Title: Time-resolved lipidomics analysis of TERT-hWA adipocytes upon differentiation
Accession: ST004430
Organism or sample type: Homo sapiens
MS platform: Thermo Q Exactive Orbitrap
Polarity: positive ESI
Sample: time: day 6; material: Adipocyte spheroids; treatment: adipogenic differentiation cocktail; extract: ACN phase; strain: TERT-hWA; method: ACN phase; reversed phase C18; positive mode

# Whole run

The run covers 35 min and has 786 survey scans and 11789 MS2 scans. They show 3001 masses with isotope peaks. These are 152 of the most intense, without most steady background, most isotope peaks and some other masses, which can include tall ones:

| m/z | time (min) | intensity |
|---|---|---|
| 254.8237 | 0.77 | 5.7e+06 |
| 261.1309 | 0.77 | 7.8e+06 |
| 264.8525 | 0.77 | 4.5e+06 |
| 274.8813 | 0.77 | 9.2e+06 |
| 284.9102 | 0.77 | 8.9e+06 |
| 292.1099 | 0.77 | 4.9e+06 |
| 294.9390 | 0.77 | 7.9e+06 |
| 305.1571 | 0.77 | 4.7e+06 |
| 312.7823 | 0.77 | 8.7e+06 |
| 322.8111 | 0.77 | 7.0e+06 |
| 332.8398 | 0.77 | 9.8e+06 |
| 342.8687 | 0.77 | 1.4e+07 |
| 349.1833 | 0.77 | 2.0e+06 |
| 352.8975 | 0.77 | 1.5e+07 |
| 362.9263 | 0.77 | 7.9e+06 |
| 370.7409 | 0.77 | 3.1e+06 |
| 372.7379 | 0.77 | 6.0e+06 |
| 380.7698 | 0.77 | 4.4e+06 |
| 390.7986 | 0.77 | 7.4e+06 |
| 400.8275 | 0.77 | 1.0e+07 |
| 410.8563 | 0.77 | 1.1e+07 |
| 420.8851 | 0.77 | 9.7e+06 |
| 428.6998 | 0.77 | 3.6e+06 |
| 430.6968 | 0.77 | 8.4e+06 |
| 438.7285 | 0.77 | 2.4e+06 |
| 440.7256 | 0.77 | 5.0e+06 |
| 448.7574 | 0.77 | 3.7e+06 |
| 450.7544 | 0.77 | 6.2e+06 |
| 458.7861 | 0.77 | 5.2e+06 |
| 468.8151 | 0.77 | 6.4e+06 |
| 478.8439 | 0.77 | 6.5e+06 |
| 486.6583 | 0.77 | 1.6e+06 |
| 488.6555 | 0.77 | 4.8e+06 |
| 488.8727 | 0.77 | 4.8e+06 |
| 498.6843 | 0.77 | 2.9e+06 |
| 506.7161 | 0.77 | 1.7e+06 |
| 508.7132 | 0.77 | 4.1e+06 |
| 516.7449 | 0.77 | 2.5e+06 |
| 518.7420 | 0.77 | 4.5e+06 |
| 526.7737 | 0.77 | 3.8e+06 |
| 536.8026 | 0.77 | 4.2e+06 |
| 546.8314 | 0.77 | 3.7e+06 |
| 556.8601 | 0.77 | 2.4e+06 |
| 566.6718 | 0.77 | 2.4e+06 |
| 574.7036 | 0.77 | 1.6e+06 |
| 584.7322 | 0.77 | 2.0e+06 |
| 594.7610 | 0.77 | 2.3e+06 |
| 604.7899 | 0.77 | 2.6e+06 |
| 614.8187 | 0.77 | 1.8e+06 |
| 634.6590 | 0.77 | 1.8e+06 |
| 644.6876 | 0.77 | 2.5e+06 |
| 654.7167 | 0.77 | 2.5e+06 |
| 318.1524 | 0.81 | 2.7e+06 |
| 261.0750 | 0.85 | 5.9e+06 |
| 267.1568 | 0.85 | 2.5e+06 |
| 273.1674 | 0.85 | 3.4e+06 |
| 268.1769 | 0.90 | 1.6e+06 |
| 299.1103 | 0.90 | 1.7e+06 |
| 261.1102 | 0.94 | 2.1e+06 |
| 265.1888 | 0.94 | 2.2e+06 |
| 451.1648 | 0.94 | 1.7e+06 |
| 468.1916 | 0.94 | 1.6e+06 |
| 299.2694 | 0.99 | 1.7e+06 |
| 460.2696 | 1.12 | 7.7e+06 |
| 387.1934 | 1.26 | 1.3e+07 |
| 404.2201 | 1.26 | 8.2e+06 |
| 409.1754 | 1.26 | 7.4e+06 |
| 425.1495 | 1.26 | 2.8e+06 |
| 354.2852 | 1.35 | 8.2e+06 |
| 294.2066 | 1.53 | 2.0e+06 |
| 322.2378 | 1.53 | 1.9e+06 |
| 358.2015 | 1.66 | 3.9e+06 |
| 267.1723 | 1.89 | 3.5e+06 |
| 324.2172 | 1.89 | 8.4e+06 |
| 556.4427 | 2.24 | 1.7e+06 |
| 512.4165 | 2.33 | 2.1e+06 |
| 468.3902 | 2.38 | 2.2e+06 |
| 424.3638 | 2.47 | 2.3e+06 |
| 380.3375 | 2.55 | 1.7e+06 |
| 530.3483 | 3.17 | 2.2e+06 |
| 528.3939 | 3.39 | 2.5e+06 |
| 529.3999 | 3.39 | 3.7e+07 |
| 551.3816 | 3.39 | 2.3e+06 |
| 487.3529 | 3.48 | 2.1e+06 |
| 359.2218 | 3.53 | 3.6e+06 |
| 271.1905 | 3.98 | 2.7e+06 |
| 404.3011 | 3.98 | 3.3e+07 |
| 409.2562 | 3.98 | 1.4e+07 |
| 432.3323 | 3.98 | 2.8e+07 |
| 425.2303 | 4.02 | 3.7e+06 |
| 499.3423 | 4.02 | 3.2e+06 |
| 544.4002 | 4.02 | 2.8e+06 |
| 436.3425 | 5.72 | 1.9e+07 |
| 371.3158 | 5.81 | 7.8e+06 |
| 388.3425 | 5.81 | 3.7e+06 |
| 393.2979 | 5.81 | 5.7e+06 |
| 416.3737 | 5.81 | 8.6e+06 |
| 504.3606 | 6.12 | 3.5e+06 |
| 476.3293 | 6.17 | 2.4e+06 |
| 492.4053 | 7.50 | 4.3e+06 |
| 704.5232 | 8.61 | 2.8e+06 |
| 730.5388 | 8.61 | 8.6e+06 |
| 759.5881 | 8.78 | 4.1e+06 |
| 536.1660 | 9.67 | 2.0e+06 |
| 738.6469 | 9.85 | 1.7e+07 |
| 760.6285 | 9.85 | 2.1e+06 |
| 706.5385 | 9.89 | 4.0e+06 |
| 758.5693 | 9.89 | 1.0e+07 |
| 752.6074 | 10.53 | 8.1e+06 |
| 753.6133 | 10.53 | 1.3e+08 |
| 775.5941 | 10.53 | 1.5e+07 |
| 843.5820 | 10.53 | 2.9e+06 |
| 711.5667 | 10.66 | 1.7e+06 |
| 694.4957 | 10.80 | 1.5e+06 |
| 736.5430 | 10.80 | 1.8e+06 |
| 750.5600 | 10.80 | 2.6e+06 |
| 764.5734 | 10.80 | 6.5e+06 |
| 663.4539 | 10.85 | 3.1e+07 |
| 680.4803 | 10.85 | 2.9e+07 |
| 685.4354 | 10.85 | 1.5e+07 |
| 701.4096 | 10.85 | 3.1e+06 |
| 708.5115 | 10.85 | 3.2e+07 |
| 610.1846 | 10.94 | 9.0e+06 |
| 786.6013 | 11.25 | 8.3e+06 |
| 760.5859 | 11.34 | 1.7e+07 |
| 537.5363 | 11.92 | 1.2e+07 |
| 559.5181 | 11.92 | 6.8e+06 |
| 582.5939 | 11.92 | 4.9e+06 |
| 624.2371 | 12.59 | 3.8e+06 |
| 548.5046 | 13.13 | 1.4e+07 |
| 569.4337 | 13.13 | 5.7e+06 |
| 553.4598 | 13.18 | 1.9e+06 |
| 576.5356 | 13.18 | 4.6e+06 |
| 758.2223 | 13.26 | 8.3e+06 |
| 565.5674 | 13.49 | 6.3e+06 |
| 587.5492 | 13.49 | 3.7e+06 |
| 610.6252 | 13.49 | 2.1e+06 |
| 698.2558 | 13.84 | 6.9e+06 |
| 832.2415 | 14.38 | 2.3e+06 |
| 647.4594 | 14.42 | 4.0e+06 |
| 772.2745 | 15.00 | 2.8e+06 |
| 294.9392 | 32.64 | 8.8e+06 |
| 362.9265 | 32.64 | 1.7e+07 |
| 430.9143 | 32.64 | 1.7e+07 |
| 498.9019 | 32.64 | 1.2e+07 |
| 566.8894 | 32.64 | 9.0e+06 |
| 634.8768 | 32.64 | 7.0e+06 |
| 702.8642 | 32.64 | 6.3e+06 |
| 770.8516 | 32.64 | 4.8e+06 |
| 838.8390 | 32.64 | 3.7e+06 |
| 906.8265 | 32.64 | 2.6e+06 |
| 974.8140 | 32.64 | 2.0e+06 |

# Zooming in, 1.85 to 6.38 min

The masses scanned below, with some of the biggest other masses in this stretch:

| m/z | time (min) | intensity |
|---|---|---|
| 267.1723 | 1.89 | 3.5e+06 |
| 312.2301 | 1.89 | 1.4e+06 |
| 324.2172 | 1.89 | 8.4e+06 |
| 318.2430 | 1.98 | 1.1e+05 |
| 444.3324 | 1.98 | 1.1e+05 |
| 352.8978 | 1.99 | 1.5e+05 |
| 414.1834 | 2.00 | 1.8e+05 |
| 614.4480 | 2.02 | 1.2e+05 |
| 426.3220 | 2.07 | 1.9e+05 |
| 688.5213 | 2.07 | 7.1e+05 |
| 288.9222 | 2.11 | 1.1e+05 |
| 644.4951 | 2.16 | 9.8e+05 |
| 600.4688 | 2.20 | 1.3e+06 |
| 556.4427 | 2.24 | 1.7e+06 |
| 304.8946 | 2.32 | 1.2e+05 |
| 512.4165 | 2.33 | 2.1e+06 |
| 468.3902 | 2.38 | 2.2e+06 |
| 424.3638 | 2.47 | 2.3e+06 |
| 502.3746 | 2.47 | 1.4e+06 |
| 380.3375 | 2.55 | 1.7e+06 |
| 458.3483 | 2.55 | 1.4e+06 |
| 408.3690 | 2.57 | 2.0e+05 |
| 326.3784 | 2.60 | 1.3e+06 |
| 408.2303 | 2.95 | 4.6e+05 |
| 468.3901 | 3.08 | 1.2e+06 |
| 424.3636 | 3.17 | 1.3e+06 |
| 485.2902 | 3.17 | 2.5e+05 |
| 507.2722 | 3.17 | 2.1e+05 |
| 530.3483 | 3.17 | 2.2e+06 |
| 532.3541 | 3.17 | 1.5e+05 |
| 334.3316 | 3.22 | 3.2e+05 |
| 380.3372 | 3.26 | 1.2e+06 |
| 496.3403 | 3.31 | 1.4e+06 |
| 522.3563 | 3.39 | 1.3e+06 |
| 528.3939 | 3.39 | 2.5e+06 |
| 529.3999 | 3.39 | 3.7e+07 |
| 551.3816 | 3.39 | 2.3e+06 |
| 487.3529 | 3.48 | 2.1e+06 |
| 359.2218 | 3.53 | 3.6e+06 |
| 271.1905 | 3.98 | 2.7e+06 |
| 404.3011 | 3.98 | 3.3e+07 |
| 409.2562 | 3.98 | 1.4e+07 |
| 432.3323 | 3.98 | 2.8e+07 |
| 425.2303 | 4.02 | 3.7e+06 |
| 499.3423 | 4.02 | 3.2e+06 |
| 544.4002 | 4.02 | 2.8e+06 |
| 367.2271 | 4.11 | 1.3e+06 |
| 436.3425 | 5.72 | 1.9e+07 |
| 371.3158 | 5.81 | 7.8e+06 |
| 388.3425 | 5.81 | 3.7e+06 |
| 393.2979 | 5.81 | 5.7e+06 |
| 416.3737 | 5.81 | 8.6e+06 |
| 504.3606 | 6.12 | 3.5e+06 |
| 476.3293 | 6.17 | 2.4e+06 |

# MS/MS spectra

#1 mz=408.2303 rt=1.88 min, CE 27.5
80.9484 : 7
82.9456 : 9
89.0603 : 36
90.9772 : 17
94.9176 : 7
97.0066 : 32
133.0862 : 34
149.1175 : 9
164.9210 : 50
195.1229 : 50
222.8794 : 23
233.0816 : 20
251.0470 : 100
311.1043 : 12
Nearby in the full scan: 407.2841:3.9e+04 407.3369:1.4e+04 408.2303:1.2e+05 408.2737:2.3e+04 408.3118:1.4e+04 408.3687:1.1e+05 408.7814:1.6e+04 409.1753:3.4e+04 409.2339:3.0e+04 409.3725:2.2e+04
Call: Fragments with one fitting formula: 149.1175 C7H17O3+, 133.0862 C6H13O3+, 89.0603 C4H9O2+. Possible markers: 133.0862 (polyethylene glycol unit), 89.0603 (polyethylene glycol unit). No formula scored well. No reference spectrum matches. The spectrum may be mixed.

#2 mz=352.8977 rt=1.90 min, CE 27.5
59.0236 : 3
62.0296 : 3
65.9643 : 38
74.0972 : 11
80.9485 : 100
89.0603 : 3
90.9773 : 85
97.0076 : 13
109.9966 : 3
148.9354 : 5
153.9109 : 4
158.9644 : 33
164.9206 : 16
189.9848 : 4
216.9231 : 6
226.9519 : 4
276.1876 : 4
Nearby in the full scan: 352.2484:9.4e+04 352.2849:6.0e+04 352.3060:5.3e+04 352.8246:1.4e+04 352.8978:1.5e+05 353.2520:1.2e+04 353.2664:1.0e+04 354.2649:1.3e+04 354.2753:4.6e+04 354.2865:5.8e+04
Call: Likely inorganic or metal-containing ion. Estimated probability 0.80.

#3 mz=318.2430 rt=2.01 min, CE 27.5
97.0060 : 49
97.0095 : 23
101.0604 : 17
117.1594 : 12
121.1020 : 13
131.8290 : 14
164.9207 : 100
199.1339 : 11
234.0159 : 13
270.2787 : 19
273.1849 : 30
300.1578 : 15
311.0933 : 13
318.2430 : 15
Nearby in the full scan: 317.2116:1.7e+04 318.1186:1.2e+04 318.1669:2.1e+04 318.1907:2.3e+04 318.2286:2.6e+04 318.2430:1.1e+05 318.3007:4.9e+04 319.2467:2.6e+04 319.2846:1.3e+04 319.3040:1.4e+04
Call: Neutral losses: C2H7N to 273.1849. Tentative composition C20H32NO2+. Some main peaks are unassigned, so the spectrum may be mixed. The spectrum may be mixed.

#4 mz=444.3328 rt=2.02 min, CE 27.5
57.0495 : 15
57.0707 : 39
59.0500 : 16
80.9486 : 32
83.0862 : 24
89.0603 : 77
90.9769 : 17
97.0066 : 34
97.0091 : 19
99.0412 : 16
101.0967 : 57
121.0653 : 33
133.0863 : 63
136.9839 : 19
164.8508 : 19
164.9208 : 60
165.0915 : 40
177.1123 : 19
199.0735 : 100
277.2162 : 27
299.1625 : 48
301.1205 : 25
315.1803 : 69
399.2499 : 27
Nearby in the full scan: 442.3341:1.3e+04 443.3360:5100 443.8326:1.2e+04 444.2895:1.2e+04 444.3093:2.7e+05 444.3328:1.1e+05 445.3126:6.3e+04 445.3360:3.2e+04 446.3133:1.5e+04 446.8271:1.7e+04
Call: Assigned product ions: 315.1803 C16H27O6+, 165.0915 C10H13O2+, 121.0653 C8H9O+, 101.0967 C6H13O+, 83.0862 C6H11+, 57.0707 C4H9+. The ion is C24H46NO6+. The spectrum may be mixed.

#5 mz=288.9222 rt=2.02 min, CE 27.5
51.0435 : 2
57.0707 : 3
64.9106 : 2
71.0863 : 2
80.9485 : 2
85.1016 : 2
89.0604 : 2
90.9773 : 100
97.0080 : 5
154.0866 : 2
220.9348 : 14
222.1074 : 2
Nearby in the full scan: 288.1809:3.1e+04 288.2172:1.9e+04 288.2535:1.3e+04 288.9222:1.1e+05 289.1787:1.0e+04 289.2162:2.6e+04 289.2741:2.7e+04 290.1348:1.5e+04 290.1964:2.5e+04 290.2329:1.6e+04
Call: Likely inorganic or metal-containing ion. A better scan would help confirm this. Estimated probability 0.78.

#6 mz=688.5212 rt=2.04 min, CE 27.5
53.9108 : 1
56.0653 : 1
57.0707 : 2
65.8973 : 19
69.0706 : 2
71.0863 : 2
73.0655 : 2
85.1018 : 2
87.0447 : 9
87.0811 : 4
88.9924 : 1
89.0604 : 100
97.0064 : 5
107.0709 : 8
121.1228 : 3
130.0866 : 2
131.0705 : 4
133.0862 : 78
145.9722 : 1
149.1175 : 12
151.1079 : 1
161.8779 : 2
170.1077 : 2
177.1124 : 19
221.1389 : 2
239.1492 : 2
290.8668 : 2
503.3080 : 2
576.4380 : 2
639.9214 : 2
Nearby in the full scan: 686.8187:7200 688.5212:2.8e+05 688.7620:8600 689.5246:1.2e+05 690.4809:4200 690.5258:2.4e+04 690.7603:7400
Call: Ion C34H74NO12+, likely [M+NH4]+ of C34H70O12; structure open. Estimated probability 0.85. Class: Organooxygen compounds.
Ranked candidates for C34H70O12 [M+NH4]+:
CCCCCCCCCCCCOCCOCCOCCOCCOCCOCCOCCOCCOCCOCCOCCO, p=0.36
CCCCCCCCCCC(C)OCCOCCOCCOCCOCCOCCOCCOCCOCCOCCOCCO (in silico), p=0.04
something else, p=0.60

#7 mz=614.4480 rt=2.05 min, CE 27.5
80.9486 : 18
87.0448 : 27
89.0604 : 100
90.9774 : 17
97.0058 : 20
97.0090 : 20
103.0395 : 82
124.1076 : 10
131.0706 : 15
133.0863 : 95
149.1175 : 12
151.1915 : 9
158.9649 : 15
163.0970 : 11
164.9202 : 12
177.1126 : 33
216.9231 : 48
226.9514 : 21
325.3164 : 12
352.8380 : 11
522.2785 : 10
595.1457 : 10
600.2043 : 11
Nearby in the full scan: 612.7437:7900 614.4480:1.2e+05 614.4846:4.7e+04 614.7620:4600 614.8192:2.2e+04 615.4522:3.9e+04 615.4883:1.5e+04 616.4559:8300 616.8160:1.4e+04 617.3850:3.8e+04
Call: Ion C30H64NO11+, likely [M+NH4]+ of C30H60O11; structure open. Estimated probability 0.87. Class: Carboxylic acids and derivatives.
Ranked candidates for C30H60O11 [M+NH4]+:
CCCCCCCCCCCCOCCOCCOCCOCCOCCOCCOCCOCCOCC(=O)O, p=0.24
CCCCCCCCOCCOCCOCCOCCOCCOCCOCCOCCOCC(=O)OC(C)(C)C, p=0.19
something else, p=0.57

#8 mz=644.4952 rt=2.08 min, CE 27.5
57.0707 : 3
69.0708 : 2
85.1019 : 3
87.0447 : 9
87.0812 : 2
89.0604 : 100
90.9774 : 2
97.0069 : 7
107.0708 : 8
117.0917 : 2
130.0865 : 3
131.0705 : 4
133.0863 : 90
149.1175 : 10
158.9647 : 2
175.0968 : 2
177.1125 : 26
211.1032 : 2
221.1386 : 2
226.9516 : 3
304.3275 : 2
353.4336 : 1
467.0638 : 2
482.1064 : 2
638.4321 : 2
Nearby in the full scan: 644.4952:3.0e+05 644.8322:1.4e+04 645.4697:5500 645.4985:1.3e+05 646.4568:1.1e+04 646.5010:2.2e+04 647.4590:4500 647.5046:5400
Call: Ion C32H70NO11+, likely [M+NH4]+ of C32H66O11; structure open. Estimated probability 0.87. Class: Organooxygen compounds.
Ranked candidates for C32H66O11 [M+NH4]+:
CCCCCCCCCCCCOCCOCCOCCOCCOCCOCCOCCOCCOCCOCCO, p=0.37
CC(C)CC(C)CC(CC(C)C)OCCOCCOCCOCCOCCOCCOCCOCCOCCOCCO, p=0.06
CCCCCCCCCCC(C)OCCOCCOCCOCCOCCOCCOCCOCCOCCOCCO (in silico), p=0.04
something else, p=0.53

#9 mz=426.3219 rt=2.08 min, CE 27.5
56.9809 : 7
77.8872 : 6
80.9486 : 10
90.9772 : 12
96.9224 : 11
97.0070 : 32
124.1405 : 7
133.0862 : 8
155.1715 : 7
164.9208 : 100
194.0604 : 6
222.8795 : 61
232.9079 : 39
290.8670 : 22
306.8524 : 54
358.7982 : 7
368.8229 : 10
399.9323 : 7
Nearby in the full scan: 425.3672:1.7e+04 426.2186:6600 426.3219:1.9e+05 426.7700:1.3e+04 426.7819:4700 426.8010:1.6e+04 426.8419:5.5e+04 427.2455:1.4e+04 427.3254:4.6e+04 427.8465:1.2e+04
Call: Tentative composition C24H44NO5+. Another ion of the same compound would help confirm this. Some main peaks are unassigned, so the spectrum may be mixed.

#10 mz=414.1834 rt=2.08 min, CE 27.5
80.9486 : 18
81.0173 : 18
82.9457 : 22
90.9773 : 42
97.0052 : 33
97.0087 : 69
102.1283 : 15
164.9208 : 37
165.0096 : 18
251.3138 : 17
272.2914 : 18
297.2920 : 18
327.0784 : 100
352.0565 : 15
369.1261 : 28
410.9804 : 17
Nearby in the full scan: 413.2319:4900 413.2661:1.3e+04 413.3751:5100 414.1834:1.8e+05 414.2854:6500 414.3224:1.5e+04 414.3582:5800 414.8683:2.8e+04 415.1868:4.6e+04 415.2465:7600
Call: Neutral losses: C2H7N to 369.1261. Fragments with one fitting formula: 102.1283 C6H16N+. No formula scored well. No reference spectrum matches.

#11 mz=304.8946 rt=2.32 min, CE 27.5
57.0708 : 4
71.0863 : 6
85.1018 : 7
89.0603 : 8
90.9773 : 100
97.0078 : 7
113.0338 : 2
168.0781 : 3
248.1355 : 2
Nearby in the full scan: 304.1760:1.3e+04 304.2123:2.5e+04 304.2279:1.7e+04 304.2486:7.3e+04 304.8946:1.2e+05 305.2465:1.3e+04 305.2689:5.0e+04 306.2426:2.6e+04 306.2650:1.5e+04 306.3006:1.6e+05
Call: Fragments with one fitting formula: 89.0603 C4H9O2+, 85.1018 C6H13+. No formula scored well. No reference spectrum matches.

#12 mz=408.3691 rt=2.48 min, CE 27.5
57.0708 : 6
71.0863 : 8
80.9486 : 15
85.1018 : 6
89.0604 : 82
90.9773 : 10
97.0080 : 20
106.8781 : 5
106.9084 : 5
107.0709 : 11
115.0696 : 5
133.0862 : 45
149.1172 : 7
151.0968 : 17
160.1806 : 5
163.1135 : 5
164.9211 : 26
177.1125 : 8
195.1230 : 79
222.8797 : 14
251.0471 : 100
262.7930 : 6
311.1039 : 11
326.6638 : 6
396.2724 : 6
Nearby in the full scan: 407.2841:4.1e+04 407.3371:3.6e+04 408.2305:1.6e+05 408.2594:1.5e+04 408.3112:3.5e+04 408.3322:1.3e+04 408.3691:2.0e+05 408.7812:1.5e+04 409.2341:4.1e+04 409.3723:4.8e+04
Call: Peaks explained: 195.1230 C8H19O5+, 151.0968 C6H15O4+, 149.1172 C7H17O3+, 107.0709 C4H11O3+, 71.0863 C5H11+, 57.0708 C4H9+. Tentative composition C22H50NO5+. Estimated probability 0.64. The spectrum may be mixed.
Ranked candidates for C22H46O5 [M+NH4]+:
2-[2-[2-(2-tetradecoxyethoxy)ethoxy]ethoxy]ethanol, CCCCCCCCCCCCCCOCCOCCOCCOCCO, p=0.39
CCCCCCCCCCCCC(C)OCCOCCOCCOCCO (in silico), p=0.03
something else, p=0.58

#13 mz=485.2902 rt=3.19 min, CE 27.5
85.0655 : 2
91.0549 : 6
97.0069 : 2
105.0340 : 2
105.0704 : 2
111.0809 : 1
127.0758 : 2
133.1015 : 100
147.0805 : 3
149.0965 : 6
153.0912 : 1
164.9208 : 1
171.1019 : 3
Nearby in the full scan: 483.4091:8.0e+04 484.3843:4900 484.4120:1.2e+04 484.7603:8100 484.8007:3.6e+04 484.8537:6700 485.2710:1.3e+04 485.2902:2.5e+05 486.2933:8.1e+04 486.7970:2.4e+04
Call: Diagnostic: 91.0549 benzyl/tropylium. Level 3: C29H40O6 | [M+H]+ | CCCc1ccc(C2OC(C(O)CO)C3OC(c4ccc(CCC)cc4)OC(CCC)C3O2)cc1 or isomer. Belongs to Benzene and substituted derivatives.

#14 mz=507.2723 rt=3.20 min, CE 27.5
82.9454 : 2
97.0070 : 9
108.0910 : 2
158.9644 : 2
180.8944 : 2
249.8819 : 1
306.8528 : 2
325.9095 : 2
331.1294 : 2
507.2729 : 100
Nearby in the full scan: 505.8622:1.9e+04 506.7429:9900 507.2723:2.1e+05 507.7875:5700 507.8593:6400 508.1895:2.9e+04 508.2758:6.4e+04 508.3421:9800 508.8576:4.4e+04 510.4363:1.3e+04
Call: Appears at about the same time as scan 13, and the two masses fit one molecule, C29H40O6, as [M+H]+ there and [M+Na]+ here. The ion is then C29H40NaO6+.

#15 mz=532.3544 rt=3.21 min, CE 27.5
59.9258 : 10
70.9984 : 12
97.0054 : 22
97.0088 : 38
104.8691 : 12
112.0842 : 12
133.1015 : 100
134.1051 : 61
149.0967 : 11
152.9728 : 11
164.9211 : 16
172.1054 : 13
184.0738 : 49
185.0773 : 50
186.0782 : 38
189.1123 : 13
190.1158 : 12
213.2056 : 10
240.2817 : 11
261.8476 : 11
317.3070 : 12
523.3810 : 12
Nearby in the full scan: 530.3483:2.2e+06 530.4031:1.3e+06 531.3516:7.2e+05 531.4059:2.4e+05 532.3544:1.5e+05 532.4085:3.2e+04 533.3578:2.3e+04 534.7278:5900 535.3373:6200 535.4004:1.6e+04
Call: Fragments with one fitting formula: 149.0967 C10H13O+, 133.1015 C10H13+. No formula scored well. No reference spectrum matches.

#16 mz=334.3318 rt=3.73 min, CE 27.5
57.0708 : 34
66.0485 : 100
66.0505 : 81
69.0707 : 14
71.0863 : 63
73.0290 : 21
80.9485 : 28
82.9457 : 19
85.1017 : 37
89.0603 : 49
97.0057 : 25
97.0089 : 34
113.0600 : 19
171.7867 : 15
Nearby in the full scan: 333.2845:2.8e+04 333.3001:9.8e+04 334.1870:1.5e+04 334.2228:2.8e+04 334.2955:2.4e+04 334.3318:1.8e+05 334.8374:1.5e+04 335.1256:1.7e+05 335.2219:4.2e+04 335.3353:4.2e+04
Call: Tentative composition C19H44NO3+. A better scan would help confirm this. Some main peaks are unassigned, so the spectrum may be mixed.

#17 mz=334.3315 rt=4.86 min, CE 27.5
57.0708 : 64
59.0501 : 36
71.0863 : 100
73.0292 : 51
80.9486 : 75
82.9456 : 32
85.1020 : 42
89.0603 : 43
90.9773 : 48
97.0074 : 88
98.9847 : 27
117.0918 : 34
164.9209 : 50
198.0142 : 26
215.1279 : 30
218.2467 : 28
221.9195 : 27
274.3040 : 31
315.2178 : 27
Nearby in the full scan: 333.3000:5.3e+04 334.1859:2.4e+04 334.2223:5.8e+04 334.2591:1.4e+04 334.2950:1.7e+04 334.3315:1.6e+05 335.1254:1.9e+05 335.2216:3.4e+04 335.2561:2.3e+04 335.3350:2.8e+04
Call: Tentative composition C19H44NO3+. Another ion of the same compound would help confirm this. Some main peaks are unassigned, so the spectrum may be mixed.

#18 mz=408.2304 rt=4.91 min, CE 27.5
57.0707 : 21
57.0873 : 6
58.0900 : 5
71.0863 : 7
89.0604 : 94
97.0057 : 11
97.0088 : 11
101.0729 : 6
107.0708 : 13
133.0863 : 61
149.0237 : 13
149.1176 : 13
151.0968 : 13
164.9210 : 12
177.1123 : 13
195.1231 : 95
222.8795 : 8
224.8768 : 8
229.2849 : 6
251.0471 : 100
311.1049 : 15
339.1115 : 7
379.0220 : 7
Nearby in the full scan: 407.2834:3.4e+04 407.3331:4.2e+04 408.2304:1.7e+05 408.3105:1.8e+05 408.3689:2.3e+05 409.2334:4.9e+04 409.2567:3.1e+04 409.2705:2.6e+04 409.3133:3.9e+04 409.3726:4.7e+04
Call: Fragments with one fitting formula: 151.0968 C6H15O4+, 149.1176 C7H17O3+, 133.0863 C6H13O3+, 107.0708 C4H11O3+, 89.0604 C4H9O2+. Possible markers: 133.0863 (polyethylene glycol unit), 89.0604 (polyethylene glycol unit). No formula scored well. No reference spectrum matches. The spectrum may be mixed.

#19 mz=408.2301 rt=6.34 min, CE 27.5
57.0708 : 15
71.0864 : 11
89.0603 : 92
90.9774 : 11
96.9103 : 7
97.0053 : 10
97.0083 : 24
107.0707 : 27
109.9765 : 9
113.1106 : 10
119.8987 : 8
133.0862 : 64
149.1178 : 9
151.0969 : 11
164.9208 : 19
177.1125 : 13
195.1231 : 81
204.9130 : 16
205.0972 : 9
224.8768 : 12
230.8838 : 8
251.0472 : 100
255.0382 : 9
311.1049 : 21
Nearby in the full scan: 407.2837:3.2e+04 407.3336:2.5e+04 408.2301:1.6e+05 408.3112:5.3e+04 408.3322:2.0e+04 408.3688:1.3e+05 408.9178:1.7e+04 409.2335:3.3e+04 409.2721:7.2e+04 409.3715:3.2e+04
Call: Fragments with one fitting formula: 151.0969 C6H15O4+, 149.1178 C7H17O3+, 133.0862 C6H13O3+, 107.0707 C4H11O3+, 89.0603 C4H9O2+. Possible markers: 133.0862 (polyethylene glycol unit), 89.0603 (polyethylene glycol unit). No formula scored well. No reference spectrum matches. The spectrum may be mixed.

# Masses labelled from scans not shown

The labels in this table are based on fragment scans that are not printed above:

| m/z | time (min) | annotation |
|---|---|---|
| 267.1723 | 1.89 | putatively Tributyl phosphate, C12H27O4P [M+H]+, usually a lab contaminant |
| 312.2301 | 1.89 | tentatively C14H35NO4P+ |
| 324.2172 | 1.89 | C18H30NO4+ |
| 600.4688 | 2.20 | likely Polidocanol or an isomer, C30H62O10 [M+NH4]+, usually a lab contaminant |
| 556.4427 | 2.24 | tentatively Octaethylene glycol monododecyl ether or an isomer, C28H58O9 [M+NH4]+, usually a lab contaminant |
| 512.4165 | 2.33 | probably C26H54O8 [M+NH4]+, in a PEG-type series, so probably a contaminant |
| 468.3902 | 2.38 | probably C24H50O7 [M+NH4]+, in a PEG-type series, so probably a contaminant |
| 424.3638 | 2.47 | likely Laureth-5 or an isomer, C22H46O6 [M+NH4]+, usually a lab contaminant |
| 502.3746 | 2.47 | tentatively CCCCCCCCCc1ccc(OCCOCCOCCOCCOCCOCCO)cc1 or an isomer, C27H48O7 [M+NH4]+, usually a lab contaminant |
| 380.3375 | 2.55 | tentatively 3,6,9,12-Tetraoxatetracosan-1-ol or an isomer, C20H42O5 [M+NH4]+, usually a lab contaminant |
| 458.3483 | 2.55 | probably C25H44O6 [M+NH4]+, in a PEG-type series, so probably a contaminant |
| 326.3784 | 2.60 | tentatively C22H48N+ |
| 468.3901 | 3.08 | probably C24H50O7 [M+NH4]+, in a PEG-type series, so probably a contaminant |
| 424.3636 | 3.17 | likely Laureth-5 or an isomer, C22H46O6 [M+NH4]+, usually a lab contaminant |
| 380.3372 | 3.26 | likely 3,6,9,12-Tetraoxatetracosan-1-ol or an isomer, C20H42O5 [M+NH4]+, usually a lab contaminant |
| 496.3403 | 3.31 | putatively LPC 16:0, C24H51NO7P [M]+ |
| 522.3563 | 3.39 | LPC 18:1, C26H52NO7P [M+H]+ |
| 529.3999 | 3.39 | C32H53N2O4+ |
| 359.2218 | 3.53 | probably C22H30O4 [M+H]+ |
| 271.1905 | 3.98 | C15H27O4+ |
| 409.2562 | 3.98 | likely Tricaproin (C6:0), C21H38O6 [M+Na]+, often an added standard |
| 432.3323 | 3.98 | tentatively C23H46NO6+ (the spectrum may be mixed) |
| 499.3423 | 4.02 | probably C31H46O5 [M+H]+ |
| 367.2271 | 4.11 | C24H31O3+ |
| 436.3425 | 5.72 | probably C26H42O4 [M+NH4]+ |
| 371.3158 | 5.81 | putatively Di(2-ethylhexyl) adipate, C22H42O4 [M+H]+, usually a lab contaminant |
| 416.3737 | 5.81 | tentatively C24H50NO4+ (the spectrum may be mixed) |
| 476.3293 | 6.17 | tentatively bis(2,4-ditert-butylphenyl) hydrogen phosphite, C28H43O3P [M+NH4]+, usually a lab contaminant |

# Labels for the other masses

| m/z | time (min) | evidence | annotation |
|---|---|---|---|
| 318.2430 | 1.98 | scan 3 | tentatively C20H32NO2+ (the spectrum may be mixed) |
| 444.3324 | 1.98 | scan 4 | probably C24H46NO6+ (the spectrum may be mixed), in a PEG-type series, so probably a contaminant |
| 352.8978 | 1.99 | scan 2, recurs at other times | probably an inorganic or metal-containing ion (perhaps background, or a peak's tail) |
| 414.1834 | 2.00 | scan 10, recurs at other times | no label (perhaps background, or a peak's tail) |
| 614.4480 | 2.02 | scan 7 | probably C30H60O11 [M+NH4]+, in a PEG-type series, so probably a contaminant |
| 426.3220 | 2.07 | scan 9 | tentatively C24H44NO5+ (the spectrum may be mixed) |
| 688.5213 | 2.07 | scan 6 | probably C34H70O12 [M+NH4]+, in a PEG-type series, so probably a contaminant |
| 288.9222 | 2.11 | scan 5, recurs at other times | probably an inorganic or metal-containing ion (perhaps background, or a peak's tail) |
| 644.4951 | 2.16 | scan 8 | probably C32H66O11 [M+NH4]+, in a PEG-type series, so probably a contaminant |
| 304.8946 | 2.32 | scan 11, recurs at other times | no label (perhaps background, or a peak's tail) |
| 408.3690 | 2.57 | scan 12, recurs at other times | tentatively C22H50NO5+ (the spectrum may be mixed) (perhaps background, or a peak's tail) |
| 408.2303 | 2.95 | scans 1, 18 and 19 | no label |
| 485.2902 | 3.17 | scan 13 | tentatively CCCc1ccc(C2OC(C(O)CO)C3OC(c4ccc(CCC)cc4)OC(CCC)C3O2)cc1 or an isomer, C29H40O6 [M+H]+ |
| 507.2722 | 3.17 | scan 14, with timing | probably [M+Na]+ of the molecule that gives 485.2902 (C29H40O6) |
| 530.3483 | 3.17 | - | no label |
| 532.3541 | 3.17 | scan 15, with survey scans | probably an isotope peak of 530.3483 |
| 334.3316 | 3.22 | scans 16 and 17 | tentatively C19H44NO3+ (the spectrum may be mixed) |
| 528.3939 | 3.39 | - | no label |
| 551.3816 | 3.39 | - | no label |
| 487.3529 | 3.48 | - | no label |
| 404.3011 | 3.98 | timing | probably [M+NH4]+ of the molecule that gives 409.2562 (likely Tricaproin (C6:0)), often an added standard |
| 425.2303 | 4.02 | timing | probably [M+K]+ of the molecule that gives 409.2562 (likely Tricaproin (C6:0)), often an added standard |
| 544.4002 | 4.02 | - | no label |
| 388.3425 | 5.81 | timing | probably [M+NH4]+ of the molecule that gives 371.3158 (putatively Di(2-ethylhexyl) adipate), usually a lab contaminant |
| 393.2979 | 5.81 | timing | probably [M+Na]+ of the molecule that gives 371.3158 (putatively Di(2-ethylhexyl) adipate), usually a lab contaminant |
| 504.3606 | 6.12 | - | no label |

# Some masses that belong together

- At 3.17 min, 2 masses probably come from one molecule, tentatively CCCc1ccc(C2OC(C(O)CO)C3OC(c4ccc(CCC)cc4)OC(CCC)C3O2)cc1 or an isomer (C29H40O6): 485.2902 [M+H]+ and 507.2722 [M+Na]+.
- At 3.98 min, 3 masses probably come from one molecule, likely Tricaproin (C6:0) (C21H38O6), often an added standard: 409.2562 [M+Na]+, 404.3011 [M+NH4]+ and 425.2303 [M+K]+.
- At 5.81 min, 3 masses probably come from one molecule, putatively Di(2-ethylhexyl) adipate (C22H42O4), usually a lab contaminant: 371.3158 [M+H]+, 393.2979 [M+Na]+ and 388.3425 [M+NH4]+.